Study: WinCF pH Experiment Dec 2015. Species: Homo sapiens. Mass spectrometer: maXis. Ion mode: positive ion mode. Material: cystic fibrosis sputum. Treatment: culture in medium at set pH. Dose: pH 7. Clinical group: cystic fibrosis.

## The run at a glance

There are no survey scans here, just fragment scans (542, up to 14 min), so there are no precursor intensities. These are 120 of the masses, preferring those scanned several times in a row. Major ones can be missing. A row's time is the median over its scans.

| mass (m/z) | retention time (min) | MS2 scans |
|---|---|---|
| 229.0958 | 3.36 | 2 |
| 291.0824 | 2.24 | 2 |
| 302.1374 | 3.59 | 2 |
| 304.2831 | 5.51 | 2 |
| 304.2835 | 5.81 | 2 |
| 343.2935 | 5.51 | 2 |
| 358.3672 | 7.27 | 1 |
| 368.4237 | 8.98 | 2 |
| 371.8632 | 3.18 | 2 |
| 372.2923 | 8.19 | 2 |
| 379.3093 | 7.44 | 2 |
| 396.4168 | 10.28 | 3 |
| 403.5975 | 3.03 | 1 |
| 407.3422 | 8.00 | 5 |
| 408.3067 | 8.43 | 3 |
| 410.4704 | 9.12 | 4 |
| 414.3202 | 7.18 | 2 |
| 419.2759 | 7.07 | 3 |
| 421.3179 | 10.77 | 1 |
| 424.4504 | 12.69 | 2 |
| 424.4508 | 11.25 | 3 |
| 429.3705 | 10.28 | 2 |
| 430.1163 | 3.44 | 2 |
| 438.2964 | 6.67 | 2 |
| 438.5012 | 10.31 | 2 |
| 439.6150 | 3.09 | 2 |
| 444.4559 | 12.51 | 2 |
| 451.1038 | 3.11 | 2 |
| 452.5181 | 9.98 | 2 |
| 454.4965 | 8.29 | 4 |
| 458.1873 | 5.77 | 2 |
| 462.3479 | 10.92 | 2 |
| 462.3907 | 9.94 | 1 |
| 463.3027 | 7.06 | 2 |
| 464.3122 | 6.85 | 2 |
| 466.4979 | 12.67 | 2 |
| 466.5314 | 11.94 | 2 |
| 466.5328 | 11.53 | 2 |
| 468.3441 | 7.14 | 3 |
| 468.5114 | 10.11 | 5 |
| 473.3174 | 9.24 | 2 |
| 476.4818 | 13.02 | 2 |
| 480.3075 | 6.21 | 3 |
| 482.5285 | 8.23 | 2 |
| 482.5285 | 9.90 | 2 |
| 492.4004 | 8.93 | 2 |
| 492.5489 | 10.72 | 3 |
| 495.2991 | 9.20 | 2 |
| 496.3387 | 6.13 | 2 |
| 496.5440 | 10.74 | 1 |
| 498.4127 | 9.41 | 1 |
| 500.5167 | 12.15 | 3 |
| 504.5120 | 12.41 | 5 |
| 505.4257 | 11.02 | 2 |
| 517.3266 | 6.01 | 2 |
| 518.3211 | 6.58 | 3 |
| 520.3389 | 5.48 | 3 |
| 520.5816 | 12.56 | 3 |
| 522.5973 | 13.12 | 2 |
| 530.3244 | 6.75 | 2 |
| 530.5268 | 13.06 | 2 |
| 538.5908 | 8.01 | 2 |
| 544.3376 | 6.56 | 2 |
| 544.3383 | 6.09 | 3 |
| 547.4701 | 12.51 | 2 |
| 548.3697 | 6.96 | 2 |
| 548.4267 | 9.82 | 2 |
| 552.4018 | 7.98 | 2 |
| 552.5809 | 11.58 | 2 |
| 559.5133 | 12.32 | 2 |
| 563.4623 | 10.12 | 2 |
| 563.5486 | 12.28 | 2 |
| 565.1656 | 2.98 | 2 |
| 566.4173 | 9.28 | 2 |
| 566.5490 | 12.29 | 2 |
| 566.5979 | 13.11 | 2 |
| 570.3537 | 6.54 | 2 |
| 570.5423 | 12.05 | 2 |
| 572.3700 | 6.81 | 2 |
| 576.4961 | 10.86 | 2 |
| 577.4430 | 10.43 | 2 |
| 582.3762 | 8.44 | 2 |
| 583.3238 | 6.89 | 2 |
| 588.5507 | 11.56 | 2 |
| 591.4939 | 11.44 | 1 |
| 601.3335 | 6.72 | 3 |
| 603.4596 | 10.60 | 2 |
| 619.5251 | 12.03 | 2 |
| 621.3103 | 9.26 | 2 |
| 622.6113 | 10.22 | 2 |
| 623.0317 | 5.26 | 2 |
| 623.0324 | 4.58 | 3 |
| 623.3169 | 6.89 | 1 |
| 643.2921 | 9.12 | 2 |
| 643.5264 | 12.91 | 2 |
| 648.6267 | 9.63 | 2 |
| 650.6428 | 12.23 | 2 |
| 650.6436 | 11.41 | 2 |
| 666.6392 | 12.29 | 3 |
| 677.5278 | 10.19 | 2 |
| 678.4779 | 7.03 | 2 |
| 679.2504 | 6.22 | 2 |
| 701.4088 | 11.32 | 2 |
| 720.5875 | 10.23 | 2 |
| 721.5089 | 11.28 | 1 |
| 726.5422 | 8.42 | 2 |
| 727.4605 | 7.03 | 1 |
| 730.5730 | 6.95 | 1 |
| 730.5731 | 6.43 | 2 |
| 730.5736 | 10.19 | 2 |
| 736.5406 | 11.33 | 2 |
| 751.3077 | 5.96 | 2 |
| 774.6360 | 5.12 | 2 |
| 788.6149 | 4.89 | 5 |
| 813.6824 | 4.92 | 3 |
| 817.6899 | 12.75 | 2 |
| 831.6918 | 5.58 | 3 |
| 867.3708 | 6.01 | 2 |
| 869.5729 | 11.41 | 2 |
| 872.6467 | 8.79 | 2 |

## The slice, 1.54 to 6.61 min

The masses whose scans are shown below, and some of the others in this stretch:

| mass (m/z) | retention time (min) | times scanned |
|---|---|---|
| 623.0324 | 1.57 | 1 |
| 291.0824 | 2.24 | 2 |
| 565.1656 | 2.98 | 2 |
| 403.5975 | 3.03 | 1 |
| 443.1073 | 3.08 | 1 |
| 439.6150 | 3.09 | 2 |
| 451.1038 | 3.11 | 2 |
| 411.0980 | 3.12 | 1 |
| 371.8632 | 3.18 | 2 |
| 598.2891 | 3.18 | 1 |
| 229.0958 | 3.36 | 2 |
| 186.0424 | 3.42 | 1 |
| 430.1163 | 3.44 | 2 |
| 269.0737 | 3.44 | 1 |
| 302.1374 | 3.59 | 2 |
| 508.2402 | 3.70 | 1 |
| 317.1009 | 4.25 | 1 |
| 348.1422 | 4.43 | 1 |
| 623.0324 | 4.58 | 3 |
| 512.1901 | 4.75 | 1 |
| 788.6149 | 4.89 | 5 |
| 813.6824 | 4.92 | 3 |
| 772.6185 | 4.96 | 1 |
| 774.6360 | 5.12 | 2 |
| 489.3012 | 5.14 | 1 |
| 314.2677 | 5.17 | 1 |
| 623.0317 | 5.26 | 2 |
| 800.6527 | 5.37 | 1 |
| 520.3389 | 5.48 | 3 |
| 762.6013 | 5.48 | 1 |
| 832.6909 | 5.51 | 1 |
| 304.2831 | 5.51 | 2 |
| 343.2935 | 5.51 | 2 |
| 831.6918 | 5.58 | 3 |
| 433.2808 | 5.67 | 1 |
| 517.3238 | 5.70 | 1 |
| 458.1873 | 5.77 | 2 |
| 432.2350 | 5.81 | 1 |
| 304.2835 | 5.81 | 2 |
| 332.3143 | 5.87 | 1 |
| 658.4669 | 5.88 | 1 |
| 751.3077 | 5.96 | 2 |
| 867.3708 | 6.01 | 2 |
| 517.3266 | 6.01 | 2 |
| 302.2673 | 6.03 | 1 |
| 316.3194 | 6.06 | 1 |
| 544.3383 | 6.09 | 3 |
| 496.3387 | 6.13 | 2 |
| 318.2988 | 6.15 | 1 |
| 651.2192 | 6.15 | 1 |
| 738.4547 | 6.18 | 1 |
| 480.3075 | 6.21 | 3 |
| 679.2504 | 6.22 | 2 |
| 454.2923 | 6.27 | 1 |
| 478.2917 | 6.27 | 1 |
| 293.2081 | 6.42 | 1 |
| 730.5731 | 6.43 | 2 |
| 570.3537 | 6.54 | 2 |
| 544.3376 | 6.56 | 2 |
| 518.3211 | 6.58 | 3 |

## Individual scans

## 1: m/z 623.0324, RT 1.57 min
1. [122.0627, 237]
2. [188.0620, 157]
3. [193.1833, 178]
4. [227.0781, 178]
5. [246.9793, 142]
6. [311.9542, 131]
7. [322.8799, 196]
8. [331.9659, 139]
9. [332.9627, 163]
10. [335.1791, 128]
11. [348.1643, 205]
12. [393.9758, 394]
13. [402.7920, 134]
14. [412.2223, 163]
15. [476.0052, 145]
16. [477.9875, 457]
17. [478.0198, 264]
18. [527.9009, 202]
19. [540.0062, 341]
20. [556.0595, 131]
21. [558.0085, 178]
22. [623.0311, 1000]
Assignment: No annotation.

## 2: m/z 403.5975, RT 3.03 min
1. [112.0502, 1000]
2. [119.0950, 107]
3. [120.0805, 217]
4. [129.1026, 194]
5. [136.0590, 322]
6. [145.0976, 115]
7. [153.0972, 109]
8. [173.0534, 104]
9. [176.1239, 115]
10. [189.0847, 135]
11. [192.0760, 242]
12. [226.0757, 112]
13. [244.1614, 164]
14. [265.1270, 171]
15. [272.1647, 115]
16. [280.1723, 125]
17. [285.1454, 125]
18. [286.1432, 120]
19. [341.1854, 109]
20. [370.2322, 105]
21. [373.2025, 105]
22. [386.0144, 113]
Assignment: Low-mass fragments fit 129.1026 C6H13N2O+, 120.0805 C8H10N+. Commonly read as 120.0805 (phenylalanine immonium), though other structures fit.

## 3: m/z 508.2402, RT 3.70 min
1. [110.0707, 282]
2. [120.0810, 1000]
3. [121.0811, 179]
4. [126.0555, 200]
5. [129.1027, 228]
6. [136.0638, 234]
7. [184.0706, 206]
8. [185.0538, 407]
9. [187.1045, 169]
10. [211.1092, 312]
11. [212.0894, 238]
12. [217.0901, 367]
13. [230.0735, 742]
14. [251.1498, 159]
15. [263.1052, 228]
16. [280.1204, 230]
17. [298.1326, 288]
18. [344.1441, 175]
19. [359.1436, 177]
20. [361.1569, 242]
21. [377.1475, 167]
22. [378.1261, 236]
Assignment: Low-mass fragments fit 129.1027 C6H13N2O+, 126.0555 C6H8NO2+, 120.0810 C8H10N+. Commonly read as 120.0810 (phenylalanine immonium), though other structures fit.

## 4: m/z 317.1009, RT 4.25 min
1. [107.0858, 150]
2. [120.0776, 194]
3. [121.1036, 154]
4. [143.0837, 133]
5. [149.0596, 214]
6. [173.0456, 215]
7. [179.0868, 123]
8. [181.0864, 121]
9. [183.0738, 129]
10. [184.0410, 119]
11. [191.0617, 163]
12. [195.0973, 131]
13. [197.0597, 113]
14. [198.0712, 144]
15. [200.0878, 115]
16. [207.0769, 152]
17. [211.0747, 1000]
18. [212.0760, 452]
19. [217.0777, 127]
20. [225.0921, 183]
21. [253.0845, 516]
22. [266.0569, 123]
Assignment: C17H17O6+; most likely C17H16O6 as [M+H]+. No structure assigned.

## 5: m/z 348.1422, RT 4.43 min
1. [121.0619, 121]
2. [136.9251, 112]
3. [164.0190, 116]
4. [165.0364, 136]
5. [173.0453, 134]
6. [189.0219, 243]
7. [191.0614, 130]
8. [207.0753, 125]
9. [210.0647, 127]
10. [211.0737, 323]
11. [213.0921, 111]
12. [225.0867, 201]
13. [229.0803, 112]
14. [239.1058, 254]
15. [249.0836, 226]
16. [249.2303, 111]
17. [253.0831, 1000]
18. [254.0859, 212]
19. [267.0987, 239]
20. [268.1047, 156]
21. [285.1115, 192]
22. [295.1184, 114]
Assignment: Tentative composition C18H22NO6+.

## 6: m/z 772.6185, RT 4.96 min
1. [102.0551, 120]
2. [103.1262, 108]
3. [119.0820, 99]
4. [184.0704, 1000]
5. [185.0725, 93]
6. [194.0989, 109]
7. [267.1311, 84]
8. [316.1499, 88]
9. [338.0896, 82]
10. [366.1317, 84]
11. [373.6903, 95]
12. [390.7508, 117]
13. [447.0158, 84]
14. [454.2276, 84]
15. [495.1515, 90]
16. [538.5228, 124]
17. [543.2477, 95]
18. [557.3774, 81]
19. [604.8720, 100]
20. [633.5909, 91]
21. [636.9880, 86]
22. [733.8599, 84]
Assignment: Tentative composition C44H87NO7P+.

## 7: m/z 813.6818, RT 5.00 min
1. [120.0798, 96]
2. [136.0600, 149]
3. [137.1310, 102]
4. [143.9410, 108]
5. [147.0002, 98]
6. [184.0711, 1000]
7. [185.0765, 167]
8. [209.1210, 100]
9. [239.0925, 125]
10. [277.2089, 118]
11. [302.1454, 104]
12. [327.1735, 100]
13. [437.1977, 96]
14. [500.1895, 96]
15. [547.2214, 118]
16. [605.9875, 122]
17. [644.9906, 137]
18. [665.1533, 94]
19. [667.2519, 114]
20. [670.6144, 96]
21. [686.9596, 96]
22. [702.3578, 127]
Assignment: Fragments are those of a sphingomyelin. Mass fits SM 42:2;O2, C47H93N2O6P, as [M+H]+. Sum composition; the individual chains are not resolved.
Annotated peaks: 120.0798: C8H10N+ | 137.1310: C10H17+

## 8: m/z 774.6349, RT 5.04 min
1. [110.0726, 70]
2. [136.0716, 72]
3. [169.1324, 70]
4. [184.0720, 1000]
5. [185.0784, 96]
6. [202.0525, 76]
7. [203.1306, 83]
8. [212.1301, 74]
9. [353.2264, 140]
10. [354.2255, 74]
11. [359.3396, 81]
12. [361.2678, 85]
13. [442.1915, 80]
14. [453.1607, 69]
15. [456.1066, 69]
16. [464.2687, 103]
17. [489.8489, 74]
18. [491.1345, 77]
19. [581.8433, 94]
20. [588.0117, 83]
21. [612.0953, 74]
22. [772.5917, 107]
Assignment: ether phosphatidylcholine; PC O-36:1; C44H88NO7P; [M+H]+.

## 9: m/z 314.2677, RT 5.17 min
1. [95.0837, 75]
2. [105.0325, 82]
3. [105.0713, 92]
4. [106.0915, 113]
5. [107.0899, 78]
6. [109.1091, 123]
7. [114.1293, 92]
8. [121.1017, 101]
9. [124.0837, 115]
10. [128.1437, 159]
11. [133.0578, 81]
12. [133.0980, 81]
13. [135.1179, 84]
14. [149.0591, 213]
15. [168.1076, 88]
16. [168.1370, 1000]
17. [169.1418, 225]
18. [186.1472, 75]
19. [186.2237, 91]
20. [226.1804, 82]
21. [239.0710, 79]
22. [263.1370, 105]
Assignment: The ion is C18H36NO3+.
Annotated peaks: 105.0325: C7H5O+ | 121.1017: C9H13+ | 128.1437: C8H18N+ | 168.1370: C10H18NO+ | 186.1472: C10H20NO2+ | 226.1804: C13H24NO2+

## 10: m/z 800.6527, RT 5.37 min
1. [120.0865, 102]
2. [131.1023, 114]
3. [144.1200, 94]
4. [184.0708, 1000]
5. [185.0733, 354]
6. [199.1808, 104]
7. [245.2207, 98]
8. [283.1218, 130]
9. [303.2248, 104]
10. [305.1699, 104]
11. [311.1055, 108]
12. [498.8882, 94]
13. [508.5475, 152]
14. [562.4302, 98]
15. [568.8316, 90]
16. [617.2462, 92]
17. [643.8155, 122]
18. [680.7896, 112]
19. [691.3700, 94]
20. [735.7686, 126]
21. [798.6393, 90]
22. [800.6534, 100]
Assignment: Lipid: PC O-38:2 (C46H90NO7P, [M+H]+).

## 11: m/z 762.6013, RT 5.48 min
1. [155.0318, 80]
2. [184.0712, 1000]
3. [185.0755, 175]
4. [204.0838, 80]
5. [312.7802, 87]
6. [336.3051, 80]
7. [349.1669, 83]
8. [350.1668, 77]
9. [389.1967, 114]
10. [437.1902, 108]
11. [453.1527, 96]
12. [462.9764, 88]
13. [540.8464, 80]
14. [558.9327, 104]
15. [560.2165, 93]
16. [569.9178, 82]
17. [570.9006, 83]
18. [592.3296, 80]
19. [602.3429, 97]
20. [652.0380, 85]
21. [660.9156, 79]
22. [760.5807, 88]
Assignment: Tentative composition C42H85NO8P+. A better scan would help confirm this.

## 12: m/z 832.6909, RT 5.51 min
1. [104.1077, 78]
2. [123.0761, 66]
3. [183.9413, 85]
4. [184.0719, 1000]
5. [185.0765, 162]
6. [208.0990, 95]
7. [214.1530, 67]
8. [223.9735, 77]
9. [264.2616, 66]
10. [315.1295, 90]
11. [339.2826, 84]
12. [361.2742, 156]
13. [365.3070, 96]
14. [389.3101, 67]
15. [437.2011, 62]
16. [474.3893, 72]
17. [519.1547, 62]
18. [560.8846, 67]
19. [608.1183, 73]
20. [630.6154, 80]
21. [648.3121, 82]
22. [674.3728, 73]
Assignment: A weak lead: SM 42:1;O3, C47H95N2O7P, [M+H]+. The selected precursor is its M+1 isotope peak.

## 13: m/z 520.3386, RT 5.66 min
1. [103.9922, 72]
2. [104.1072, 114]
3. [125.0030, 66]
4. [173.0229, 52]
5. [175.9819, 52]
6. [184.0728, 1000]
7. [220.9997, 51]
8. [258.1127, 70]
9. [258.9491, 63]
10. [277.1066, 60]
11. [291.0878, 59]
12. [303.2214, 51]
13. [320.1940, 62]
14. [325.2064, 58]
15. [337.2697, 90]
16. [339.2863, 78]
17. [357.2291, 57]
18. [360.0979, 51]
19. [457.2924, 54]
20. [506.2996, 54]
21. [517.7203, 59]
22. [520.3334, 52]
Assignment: Level 3: LPC 18:2 | C26H50NO7P | [M+H]+.
Annotated peaks: 104.1072: C5H14NO+ | 258.1127: C15H16NO3+ | 339.2863: C21H39O3+ | 520.3334: C26H51NO7P+ precursor

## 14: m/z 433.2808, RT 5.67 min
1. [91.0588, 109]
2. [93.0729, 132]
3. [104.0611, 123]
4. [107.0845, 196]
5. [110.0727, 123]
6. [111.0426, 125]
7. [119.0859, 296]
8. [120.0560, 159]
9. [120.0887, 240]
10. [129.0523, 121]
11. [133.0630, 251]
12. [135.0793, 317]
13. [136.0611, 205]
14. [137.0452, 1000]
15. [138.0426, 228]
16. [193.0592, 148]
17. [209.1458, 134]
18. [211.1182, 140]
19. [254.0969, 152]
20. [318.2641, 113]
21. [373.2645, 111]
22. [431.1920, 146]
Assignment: Low-mass fragments fit 119.0859 C9H11+, 107.0845 C8H11+.

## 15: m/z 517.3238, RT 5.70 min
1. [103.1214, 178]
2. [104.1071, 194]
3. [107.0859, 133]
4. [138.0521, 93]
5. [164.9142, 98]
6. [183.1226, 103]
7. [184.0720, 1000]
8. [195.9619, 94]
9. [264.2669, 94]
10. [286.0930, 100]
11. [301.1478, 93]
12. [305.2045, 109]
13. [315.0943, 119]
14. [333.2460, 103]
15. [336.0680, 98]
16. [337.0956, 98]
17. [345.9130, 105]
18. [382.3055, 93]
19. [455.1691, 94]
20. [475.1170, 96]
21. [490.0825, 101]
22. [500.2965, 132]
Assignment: Losses from the precursor: NH3 to 500.2965. Low-mass fragments fit 107.0859 C8H11+, 104.1071 C5H14NO+, 103.1214 C5H15N2+. Commonly read as 104.1071 (choline), though other structures fit.

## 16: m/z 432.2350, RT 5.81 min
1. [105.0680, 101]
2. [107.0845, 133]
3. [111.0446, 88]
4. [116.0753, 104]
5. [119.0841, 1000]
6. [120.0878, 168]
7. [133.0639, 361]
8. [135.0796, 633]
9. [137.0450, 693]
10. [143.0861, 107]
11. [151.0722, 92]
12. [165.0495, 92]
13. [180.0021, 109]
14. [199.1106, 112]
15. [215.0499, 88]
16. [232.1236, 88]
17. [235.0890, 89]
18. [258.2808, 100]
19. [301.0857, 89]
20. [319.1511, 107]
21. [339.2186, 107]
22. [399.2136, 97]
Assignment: The ion is C24H34NO6+.
Annotated peaks: 107.0845: C8H11+ | 111.0446: C6H7O2+ | 119.0841: C9H11+ | 133.0639: C9H9O+ | 135.0796: C9H11O+ | 137.0450: C4H9O5+ | 143.0861: C11H11+ | 199.1106: C14H15O+ | 319.1511: C18H23O5+ | 339.2186: C22H29NO2+•

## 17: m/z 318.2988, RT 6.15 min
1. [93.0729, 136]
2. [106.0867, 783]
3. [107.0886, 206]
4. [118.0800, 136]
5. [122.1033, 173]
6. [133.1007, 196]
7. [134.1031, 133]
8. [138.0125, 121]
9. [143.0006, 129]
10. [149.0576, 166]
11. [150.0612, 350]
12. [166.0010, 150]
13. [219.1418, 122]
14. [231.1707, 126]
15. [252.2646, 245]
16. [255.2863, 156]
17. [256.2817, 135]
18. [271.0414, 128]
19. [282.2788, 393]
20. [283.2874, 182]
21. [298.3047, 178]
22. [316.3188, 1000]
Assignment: Tentative composition C18H40NO3+. Much of the strong signal is not assigned to this ion.

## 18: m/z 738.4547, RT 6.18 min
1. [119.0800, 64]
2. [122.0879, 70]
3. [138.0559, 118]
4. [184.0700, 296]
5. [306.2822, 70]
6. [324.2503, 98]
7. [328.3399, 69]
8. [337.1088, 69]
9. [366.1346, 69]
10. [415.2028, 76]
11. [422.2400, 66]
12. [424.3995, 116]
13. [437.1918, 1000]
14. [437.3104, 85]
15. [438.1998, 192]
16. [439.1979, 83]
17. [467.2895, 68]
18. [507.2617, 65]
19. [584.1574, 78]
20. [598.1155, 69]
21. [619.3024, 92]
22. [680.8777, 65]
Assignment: Low-mass fragments fit 119.0800 C4H11N2O2+.

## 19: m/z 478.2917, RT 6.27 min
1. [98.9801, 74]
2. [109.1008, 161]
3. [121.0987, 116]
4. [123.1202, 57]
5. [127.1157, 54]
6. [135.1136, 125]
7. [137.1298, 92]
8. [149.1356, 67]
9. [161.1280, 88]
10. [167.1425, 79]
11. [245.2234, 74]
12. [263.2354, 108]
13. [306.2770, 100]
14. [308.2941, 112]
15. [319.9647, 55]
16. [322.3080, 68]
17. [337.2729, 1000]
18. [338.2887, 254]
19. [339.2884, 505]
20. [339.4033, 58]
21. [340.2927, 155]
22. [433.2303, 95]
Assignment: Fragments are those of a lysophosphatidylethanolamine. Mass fits LPE 18:2, C23H44NO7P, as [M+H]+. Double-bond position and branching are not determined.
Annotated peaks: 109.1008: C8H13+ | 167.1425: C11H19O+ | 263.2354: C18H31O+ | 306.2770: C20H36NO+ | 308.2941: C20H38NO+ | 322.3080: C21H40NO+ | 337.2729: C21H37O3+ | 339.2884: C21H39O3+ | 433.2303: C21H38O7P+

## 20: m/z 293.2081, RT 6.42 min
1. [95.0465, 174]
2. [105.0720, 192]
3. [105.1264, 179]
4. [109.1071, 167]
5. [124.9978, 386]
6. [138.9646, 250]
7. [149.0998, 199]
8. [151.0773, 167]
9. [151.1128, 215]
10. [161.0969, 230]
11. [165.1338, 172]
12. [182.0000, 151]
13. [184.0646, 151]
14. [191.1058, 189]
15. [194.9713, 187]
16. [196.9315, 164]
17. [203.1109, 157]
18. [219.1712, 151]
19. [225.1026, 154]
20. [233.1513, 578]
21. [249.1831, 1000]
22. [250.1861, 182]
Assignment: Tentative composition C18H29O3+. A better scan would help confirm this. Much of the strong signal is not assigned to this ion.

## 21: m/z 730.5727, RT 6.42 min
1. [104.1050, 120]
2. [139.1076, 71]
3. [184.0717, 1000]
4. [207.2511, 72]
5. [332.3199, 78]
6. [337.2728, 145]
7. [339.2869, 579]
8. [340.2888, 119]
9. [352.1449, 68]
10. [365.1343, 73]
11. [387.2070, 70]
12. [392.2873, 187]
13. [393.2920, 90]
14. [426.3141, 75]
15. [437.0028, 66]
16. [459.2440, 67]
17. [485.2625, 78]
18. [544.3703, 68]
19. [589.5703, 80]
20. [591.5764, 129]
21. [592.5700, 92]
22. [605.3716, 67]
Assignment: Tentative composition C41H81NO7P+.
Annotated peaks: 337.2728: C21H37O3+ | 339.2869: C21H39O3+ | 426.3141: C24H45NO3P+ | 544.3703: C29H55NO6P+

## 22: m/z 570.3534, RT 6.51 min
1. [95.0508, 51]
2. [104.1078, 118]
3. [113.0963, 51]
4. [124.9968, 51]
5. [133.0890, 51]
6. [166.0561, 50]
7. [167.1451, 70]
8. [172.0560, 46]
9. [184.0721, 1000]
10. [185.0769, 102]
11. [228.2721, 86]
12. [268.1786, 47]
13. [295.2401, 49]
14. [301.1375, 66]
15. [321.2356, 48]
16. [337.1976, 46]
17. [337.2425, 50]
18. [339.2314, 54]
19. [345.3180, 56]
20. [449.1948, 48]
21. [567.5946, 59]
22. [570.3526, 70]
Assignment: [M+H]+ of LPC 22:5, C30H52NO7P (rule-based lipid annotation).
Annotated peaks: 104.1078: C5H14NO+ | 113.0963: C7H13O+ | 570.3526: C30H53NO7P+ precursor

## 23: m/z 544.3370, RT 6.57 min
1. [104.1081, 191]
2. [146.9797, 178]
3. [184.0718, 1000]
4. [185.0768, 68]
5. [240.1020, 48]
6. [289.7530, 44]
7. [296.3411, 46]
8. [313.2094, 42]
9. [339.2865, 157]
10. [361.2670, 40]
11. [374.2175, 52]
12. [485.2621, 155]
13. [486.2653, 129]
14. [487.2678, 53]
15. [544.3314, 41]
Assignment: The ion is C26H52NNaO7P+.
Annotated peaks: 485.2621: C23H43NaO7P+ | 544.3314: C26H52NNaO7P+ precursor

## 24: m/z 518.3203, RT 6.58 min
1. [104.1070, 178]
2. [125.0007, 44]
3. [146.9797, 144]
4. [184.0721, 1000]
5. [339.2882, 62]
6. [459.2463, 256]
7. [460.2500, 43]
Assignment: The ion is C24H50NNaO7P+. Likely class: Glycerophospholipids.
Annotated peaks: 104.1070: C5H14NO+ | 339.2882: C21H39O3+ | 459.2463: C21H41NaO7P+

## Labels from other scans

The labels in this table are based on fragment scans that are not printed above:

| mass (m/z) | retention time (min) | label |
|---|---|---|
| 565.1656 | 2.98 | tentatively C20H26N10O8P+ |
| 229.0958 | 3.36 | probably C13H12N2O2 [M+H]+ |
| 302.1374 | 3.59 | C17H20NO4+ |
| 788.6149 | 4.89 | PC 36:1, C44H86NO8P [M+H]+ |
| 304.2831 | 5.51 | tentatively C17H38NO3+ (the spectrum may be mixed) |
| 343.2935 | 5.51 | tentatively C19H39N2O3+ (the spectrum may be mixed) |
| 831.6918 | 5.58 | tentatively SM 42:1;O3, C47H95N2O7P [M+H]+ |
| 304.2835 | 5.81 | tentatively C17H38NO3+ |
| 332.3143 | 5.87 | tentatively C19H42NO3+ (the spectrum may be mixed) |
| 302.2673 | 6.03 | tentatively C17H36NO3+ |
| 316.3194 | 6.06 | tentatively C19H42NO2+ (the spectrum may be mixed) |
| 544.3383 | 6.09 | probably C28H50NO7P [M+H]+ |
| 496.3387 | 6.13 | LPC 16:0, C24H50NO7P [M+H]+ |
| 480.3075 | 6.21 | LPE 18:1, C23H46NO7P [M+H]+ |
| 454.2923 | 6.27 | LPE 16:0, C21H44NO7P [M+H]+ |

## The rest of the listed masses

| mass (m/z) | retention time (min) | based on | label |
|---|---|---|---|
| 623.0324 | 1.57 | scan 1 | unlabelled |
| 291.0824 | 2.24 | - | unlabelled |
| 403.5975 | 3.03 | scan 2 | unlabelled |
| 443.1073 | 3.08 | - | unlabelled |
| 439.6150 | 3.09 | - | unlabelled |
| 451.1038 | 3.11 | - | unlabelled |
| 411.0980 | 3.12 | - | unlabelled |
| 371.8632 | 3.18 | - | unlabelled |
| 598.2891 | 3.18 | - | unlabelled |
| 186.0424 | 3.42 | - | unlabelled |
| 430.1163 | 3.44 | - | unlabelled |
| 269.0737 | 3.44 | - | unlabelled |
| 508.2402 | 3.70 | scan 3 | unlabelled |
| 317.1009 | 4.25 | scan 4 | probably C17H16O6 [M+H]+ |
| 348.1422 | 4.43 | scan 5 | tentatively C18H22NO6+ |
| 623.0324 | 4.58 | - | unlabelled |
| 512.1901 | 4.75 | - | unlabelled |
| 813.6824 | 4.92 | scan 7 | SM 42:2;O2, C47H93N2O6P [M+H]+ |
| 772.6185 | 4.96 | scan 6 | tentatively C44H87NO7P+ |
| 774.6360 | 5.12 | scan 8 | PC O-36:1, C44H88NO7P [M+H]+ |
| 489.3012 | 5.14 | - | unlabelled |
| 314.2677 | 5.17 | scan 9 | C18H36NO3+ |
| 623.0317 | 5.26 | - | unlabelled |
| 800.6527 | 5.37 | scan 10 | PC O-38:2, C46H90NO7P [M+H]+ |
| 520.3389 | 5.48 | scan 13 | LPC 18:2, C26H50NO7P [M+H]+ |
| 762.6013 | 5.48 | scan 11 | tentatively C42H85NO8P+ |
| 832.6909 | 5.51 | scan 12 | perhaps an isotope peak of C47H96N2O7P+ |
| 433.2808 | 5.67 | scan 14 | unlabelled |
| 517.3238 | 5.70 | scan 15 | unlabelled |
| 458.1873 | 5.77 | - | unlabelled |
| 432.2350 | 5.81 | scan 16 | C24H34NO6+ |
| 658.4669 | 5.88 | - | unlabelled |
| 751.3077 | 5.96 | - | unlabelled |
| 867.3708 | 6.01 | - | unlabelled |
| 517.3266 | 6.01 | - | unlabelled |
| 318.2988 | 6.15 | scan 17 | tentatively C18H40NO3+ (the spectrum may be mixed) |
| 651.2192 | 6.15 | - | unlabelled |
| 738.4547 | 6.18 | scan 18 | unlabelled |
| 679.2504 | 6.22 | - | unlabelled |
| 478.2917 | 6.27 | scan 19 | LPE 18:2, C23H44NO7P [M+H]+ |
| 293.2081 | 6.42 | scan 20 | tentatively C18H29O3+ (the spectrum may be mixed) |
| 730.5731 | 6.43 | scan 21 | tentatively C41H81NO7P+ |
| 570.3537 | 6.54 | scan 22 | LPC 22:5, C30H52NO7P [M+H]+ |
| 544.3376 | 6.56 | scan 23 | C26H52NNaO7P+ |
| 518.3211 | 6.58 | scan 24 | C24H50NNaO7P+ |